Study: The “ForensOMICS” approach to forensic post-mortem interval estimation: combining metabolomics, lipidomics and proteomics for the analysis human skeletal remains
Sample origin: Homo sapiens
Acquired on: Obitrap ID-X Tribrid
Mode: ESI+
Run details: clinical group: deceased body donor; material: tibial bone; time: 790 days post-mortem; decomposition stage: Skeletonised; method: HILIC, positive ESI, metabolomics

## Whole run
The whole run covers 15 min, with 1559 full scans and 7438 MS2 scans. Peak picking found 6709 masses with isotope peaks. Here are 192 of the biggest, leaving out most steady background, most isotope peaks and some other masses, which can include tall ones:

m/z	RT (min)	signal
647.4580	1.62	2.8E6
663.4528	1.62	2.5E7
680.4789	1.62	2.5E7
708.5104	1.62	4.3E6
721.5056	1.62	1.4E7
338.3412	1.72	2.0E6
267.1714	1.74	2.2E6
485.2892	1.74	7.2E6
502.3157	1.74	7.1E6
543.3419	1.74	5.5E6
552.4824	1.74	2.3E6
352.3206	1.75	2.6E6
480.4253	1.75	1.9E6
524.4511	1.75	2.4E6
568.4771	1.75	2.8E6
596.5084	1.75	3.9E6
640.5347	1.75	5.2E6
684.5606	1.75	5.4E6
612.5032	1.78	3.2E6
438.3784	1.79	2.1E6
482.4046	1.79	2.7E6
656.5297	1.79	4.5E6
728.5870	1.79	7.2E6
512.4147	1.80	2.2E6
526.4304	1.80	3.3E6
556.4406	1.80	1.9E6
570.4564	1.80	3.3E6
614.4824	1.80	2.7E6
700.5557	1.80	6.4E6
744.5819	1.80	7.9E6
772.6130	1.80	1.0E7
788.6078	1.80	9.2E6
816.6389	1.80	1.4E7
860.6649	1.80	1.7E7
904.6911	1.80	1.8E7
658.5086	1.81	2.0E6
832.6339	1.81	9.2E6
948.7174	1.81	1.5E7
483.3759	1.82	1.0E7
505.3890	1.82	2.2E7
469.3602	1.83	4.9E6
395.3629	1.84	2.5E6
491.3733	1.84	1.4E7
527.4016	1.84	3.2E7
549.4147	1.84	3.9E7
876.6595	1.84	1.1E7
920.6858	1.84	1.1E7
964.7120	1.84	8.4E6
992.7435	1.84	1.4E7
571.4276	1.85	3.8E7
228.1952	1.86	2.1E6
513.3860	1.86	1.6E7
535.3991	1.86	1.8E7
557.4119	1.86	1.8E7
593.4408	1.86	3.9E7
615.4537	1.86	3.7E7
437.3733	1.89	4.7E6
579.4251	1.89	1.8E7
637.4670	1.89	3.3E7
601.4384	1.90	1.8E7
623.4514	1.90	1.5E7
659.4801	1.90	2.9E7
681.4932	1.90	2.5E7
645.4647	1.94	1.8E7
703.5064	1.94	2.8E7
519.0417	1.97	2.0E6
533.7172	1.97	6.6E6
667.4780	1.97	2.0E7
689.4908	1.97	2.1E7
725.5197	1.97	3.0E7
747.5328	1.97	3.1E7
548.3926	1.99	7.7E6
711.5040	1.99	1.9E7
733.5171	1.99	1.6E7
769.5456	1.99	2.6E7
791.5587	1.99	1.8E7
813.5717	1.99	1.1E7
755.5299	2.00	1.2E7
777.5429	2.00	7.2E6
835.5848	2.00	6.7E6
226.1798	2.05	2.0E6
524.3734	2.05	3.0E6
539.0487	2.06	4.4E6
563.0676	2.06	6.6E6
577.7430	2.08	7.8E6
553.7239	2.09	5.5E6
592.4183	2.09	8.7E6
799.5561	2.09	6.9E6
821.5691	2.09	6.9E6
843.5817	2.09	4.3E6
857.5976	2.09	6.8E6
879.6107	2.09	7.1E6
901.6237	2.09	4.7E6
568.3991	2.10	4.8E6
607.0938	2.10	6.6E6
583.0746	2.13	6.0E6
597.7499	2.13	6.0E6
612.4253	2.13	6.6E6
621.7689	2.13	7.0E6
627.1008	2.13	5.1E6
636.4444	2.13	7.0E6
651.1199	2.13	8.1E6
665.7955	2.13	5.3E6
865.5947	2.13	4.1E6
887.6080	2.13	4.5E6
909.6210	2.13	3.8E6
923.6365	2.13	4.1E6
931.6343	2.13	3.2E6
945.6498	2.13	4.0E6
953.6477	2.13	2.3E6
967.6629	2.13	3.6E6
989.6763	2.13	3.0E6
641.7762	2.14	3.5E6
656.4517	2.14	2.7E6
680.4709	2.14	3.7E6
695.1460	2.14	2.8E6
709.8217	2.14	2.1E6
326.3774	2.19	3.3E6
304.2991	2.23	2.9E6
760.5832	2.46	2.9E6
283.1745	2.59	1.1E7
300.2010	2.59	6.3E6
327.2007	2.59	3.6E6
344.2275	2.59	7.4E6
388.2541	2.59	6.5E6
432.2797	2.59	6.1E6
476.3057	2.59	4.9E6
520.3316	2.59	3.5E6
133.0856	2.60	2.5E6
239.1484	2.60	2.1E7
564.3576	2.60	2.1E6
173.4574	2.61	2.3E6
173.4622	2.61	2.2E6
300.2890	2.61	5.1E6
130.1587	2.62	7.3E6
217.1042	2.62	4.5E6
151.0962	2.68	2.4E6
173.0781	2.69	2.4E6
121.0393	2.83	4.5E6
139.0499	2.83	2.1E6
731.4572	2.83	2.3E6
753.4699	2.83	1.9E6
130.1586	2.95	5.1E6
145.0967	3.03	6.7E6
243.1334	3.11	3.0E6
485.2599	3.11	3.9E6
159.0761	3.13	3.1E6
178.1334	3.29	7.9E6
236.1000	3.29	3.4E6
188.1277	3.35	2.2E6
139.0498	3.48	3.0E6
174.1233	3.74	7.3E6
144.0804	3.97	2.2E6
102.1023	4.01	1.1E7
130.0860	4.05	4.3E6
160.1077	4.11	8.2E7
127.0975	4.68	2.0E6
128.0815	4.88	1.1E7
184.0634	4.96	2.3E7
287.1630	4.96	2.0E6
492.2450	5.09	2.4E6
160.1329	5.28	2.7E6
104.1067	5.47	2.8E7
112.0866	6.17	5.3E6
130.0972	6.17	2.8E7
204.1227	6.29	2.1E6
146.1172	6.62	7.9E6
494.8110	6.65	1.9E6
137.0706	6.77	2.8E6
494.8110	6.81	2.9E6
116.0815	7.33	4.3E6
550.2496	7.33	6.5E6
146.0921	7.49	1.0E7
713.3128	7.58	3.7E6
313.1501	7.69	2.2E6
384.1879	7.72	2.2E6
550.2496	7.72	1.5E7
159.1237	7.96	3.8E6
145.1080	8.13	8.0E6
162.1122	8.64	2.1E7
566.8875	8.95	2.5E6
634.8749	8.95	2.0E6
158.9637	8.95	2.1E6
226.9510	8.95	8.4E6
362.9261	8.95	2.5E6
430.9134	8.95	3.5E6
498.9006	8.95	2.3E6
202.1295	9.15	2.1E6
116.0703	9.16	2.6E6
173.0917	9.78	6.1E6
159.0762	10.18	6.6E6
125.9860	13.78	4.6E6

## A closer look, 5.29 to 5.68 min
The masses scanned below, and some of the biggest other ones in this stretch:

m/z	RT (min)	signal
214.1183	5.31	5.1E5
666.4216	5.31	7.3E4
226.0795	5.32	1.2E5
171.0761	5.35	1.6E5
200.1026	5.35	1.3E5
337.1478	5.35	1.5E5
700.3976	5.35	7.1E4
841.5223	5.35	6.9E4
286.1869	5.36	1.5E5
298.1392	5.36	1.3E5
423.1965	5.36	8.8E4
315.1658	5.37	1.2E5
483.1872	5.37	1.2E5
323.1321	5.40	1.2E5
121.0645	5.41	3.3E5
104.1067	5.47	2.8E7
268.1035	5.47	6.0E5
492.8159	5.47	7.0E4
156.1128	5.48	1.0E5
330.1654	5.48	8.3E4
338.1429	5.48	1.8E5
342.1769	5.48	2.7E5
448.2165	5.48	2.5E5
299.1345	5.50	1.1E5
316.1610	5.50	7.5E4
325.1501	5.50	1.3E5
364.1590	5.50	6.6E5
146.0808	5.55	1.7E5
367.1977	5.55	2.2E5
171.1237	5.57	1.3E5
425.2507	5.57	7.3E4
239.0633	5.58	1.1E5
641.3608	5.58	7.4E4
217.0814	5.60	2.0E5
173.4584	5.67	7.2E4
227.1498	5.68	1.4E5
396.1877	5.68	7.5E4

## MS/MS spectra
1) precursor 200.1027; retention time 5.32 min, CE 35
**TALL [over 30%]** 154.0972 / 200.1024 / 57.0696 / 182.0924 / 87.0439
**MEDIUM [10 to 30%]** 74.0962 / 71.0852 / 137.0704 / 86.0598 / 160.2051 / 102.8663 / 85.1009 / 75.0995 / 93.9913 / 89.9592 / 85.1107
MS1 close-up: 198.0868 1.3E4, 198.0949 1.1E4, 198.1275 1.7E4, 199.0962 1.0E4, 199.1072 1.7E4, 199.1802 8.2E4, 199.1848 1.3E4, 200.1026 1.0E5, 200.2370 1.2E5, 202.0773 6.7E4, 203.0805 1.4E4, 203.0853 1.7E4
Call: Composition C8H14N3O3+; not identified further. Confidence 0.98.
Fragment ions: 57.0696 C4H9+ (C4H5N3O3 lost); 71.0852 C5H11+ (C3H3N3O3 lost); 74.0962 C4H12N+ (C4H2N2O3 lost); 85.1009 C6H13+ (C2HN3O3 lost); 86.0598 C4H8NO+ (C4H6N2O2 lost); 87.0439 C4H7O2+ (C4H7N3O lost); 93.9913 C4NO2+; 137.0704 C7H9N2O+ (CH5NO2 lost); 154.0972 C7H12N3O+ (CH2O2 lost); 182.0924 C8H12N3O2+ (H2O lost); 200.1024 C8H14N3O3+ precursor

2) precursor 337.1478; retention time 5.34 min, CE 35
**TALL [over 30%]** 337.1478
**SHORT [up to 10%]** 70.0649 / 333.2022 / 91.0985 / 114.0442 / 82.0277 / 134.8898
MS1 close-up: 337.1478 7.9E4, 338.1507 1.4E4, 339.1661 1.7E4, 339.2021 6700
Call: Composition C13H22N4NaO5+; not identified further. Another ion of the same compound would help confirm this. Confidence 0.97.
Fragment ions: 70.0649 C4H8N+; 82.0277 C4H4NO+; 337.1478 C13H22N4NaO5+ precursor

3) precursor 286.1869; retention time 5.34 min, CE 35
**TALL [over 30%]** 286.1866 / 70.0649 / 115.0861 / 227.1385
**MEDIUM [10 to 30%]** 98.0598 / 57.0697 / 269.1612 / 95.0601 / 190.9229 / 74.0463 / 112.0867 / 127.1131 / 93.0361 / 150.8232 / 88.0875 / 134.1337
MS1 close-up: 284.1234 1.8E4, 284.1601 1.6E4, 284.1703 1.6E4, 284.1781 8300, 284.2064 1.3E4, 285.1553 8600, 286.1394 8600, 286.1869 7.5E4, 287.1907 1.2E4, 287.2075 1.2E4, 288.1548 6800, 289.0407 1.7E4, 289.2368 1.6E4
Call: Best ion formula, uncertain: C12H24N5O3+. Confidence 0.81.
Fragment ions: 57.0697 C4H9+; 70.0649 C4H8N+; 88.0875 C3H10N3+ (C9H14N2O3 lost); 95.0601 C5H7N2+ (C7H17N3O3 lost); 98.0598 C5H8NO+ (C7H16N4O2 lost); 112.0867 C5H10N3+ (C7H14N2O3 lost); 115.0861 C5H11N2O+ (C7H13N3O2 lost); 227.1385 C11H19N2O3+ (CH5N3 lost); 286.1866 C12H24N5O3+ precursor

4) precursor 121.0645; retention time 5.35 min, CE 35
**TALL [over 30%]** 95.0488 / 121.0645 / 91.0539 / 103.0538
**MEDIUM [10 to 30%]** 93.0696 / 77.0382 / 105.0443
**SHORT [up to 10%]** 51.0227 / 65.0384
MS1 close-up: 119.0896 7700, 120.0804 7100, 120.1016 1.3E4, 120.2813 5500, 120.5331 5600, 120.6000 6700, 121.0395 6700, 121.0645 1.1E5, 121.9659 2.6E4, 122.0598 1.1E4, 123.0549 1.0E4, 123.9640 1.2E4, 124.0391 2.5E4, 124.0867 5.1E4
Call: Composition C8H9O+; not identified further. Confidence 1.00.
Fragment ions: 51.0227 C4H3+ (C4H6O lost); 65.0384 C5H5+ (C3H4O lost); 77.0382 C6H5+ (C2H4O lost); 91.0539 C7H7+ (CH2O lost); 93.0696 C7H9+ (CO lost); 95.0488 C6H7O+ (C2H2 lost); 103.0538 C8H7+ (H2O lost); 121.0645 C8H9O+ precursor

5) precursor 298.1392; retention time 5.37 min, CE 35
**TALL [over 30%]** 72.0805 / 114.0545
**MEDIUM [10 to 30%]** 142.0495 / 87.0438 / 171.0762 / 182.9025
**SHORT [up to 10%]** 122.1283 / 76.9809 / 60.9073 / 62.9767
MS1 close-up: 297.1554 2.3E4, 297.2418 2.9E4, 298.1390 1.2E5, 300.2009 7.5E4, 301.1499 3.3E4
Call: Composition C13H20N3O5+; not identified further. Confidence 0.97.
Fragment ions: 72.0805 C4H10N+; 87.0438 C4H7O2+; 114.0545 C5H8NO2+ (C8H12N2O3 lost); 142.0495 C6H8NO3+ (C7H12N2O2 lost); 171.0762 C7H11N2O3+ (C6H9NO2 lost)

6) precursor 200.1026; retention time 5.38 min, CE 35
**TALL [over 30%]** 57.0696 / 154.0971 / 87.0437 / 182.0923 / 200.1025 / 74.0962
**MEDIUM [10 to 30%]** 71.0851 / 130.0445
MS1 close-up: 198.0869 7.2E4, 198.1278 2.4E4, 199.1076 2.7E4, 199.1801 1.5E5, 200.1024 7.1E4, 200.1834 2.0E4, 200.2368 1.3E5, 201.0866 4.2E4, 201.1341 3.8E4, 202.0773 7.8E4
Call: Composition C8H14N3O3+; not identified further. Confidence 0.98.
Fragment ions: 57.0696 C4H9+ (C4H5N3O3 lost); 71.0851 C5H11+ (C3H3N3O3 lost); 74.0962 C4H12N+ (C4H2N2O3 lost); 87.0437 C4H7O2+ (C4H7N3O lost); 154.0971 C7H12N3O+ (CH2O2 lost); 182.0923 C8H12N3O2+ (H2O lost); 200.1025 C8H14N3O3+ precursor

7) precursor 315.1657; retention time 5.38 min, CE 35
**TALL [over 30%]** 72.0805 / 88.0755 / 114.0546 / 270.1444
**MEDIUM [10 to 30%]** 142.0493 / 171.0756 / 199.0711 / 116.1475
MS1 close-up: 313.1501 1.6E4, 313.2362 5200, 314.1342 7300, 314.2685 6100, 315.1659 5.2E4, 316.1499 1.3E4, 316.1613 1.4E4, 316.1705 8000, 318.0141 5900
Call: Composition C13H23N4O5+; not identified further. Confidence 0.99.
Fragment ions: 72.0805 C4H10N+; 88.0755 C4H10NO+; 114.0546 C5H8NO2+; 142.0493 C6H8NO3+ (C7H15N3O2 lost); 171.0756 C7H11N2O3+ (C6H12N2O2 lost); 199.0711 C8H11N2O4+ (C5H12N2O lost); 270.1444 C12H20N3O4+ (CH3NO lost)

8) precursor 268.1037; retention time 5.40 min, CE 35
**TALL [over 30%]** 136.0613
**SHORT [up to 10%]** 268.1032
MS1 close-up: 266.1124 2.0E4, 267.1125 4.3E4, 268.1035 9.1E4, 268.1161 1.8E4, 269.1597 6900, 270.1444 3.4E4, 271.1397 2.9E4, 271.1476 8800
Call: Composition C10H14N5O4+; not identified further. Confidence 0.94.
Chance of each structure for C10H13N5O4 [M+H]+: 2-(hydroxymethyl)-5-(2-imino-1H-purin-9-yl)oxolane-3,4-diol, N=c1nc2c(c[nH]1)ncn2C1OC(CO)C(O)C1O, p=27%; 2-(6-aminopurin-9-yl)-5-methoxyoxolane-3,4-diol, COC1OC(n2cnc3c(N)ncnc32)C(O)C1O, p=10%; Adenosine, Nc1ncnc2c1ncn2C1OC(CO)C(O)C1O, p=9%; Nc1nncc2c1ncn2C1OC(CO)C(O)C1O, p=5%; something else, p=49%
Fragment ions: 136.0613 C5H6N5+ (C5H8O4 lost); 268.1032 C10H14N5O4+ precursor

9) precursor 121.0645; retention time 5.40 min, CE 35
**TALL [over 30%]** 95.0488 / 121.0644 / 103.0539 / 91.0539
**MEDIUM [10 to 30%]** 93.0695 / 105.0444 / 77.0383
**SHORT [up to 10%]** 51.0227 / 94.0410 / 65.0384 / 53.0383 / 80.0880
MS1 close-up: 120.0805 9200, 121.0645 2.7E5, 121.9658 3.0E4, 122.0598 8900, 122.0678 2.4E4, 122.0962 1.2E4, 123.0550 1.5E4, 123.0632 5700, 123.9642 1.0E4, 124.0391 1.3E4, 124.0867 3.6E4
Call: Composition C8H9O+; not identified further. Confidence 1.00.
Fragment ions: 51.0227 C4H3+ (C4H6O lost); 53.0383 C4H5+ (C4H4O lost); 65.0384 C5H5+ (C3H4O lost); 77.0383 C6H5+ (C2H4O lost); 91.0539 C7H7+ (CH2O lost); 93.0695 C7H9+ (CO lost); 95.0488 C6H7O+ (C2H2 lost); 103.0539 C8H7+ (H2O lost); 121.0644 C8H9O+ precursor

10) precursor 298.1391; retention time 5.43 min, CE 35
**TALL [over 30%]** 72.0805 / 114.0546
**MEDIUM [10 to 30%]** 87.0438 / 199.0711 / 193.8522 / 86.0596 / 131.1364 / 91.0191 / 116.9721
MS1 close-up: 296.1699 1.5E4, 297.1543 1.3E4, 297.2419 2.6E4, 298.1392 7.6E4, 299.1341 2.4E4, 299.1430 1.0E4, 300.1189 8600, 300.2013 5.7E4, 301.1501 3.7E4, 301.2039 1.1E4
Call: Composition C13H20N3O5+; not identified further. Confidence 0.97.
Fragment ions: 72.0805 C4H10N+; 86.0596 C4H8NO+; 87.0438 C4H7O2+; 114.0546 C5H8NO2+ (C8H12N2O3 lost); 199.0711 C8H11N2O4+ (C5H9NO lost)

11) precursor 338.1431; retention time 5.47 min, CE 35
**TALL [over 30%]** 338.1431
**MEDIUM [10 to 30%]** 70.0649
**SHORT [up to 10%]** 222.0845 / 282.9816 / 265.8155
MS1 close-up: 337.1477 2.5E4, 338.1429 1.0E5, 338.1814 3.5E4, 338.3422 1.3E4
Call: Composition C12H21N5NaO5+; not identified further. Another ion of the same compound would help confirm this. Confidence 0.91.
Fragment ions: 70.0649 C4H8N+; 222.0845 C8H13N3NaO3+ (C4H8N2O2 lost); 338.1431 C12H21N5NaO5+ precursor

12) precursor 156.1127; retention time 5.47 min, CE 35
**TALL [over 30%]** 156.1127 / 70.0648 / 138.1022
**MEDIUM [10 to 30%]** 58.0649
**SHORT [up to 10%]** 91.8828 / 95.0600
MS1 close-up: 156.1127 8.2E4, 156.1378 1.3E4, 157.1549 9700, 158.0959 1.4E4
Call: Ion C7H14N3O+, likely [M+H]+ of C7H13N3O; structure open. Confidence 0.90.
Fragment ions: 58.0649 C3H8N+ (C4H6N2O lost); 70.0648 C4H8N+ (C3H6N2O lost); 95.0600 C5H7N2+ (C2H7NO lost); 138.1022 C7H12N3+ (H2O lost); 156.1127 C7H14N3O+ precursor

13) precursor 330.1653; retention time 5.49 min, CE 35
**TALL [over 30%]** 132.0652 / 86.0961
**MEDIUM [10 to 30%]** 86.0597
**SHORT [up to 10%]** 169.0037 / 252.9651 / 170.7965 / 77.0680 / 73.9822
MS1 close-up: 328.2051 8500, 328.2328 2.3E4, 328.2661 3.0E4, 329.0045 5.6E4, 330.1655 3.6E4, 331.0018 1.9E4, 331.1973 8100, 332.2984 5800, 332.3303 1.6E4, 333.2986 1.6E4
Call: Ion C14H24N3O6+, likely [M+H]+ of C14H23N3O6; structure open. Confidence 0.95.
Fragment ions: 86.0597 C4H8NO+; 86.0961 C5H12N+; 132.0652 C5H10NO3+ (C9H14N2O3 lost)

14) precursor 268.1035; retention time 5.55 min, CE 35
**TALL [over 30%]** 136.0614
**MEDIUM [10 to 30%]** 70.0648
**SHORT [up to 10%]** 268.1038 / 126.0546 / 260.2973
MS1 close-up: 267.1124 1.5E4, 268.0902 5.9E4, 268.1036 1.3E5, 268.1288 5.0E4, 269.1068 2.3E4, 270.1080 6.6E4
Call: Best ion formula, uncertain: C10H14N5O4+. Confidence 0.87.
Chance of each structure for C10H13N5O4 [M+H]+: 2-(hydroxymethyl)-5-(2-imino-1H-purin-9-yl)oxolane-3,4-diol, N=c1nc2c(c[nH]1)ncn2C1OC(CO)C(O)C1O, p=20%; Adenosine, Nc1ncnc2c1ncn2C1OC(CO)C(O)C1O, p=9%; Nc1nncc2c1ncn2C1OC(CO)C(O)C1O, p=5%; something else, p=66%
Fragment ions: 70.0648 C4H8N+ (C6H6N4O4 lost); 136.0614 C5H6N5+ (C5H8O4 lost); 268.1038 C10H14N5O4+ precursor

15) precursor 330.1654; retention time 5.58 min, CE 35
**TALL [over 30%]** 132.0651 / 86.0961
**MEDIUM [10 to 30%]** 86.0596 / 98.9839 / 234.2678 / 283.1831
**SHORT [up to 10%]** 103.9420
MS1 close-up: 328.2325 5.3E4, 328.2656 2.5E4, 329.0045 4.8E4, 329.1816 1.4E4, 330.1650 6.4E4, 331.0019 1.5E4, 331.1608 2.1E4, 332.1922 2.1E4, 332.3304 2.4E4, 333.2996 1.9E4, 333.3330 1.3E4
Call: Ion C14H24N3O6+, likely [M+H]+ of C14H23N3O6; structure open. Confidence 0.96.
Fragment ions: 86.0596 C4H8NO+; 86.0961 C5H12N+; 132.0651 C5H10NO3+ (C9H14N2O3 lost)

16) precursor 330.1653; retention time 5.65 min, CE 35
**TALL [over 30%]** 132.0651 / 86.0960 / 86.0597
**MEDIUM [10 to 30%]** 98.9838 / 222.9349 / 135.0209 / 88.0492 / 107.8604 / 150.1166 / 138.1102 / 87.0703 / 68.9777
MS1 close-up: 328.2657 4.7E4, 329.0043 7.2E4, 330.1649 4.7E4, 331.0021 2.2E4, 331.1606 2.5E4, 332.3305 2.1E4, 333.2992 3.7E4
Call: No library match. Candidate ion formulas, none certain: C14H24N3O6+, score 0.10.

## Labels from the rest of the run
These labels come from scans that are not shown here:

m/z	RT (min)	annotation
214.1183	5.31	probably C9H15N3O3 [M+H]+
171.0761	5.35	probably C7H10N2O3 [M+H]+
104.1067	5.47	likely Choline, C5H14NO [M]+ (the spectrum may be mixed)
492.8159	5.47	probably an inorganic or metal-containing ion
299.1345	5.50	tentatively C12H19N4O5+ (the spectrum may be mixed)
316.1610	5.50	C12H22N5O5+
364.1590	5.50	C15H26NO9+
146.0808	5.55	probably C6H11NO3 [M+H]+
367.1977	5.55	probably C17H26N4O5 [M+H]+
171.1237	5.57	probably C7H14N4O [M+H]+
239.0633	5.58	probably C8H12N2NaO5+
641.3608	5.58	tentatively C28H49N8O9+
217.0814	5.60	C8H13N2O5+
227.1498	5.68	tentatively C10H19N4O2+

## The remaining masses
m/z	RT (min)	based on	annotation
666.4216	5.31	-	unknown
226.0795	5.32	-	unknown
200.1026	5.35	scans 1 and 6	C8H14N3O3+
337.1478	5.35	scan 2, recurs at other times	probably C13H22N4NaO5+ (perhaps background, or a peak's tail)
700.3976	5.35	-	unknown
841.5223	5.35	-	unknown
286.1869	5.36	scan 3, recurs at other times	tentatively C12H24N5O3+ (perhaps background, or a peak's tail)
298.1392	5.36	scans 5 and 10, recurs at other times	C13H20N3O5+ (perhaps background, or a peak's tail)
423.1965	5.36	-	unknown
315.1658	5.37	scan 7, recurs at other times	C13H23N4O5+ (perhaps background, or a peak's tail)
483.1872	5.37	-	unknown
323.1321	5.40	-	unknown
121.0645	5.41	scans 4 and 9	C8H9O+
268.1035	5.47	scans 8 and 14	C10H14N5O4+
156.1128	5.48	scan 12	probably C7H13N3O [M+H]+
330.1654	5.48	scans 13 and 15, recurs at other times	probably C14H23N3O6 [M+H]+ (perhaps background, or a peak's tail)
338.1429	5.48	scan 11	probably C12H21N5NaO5+
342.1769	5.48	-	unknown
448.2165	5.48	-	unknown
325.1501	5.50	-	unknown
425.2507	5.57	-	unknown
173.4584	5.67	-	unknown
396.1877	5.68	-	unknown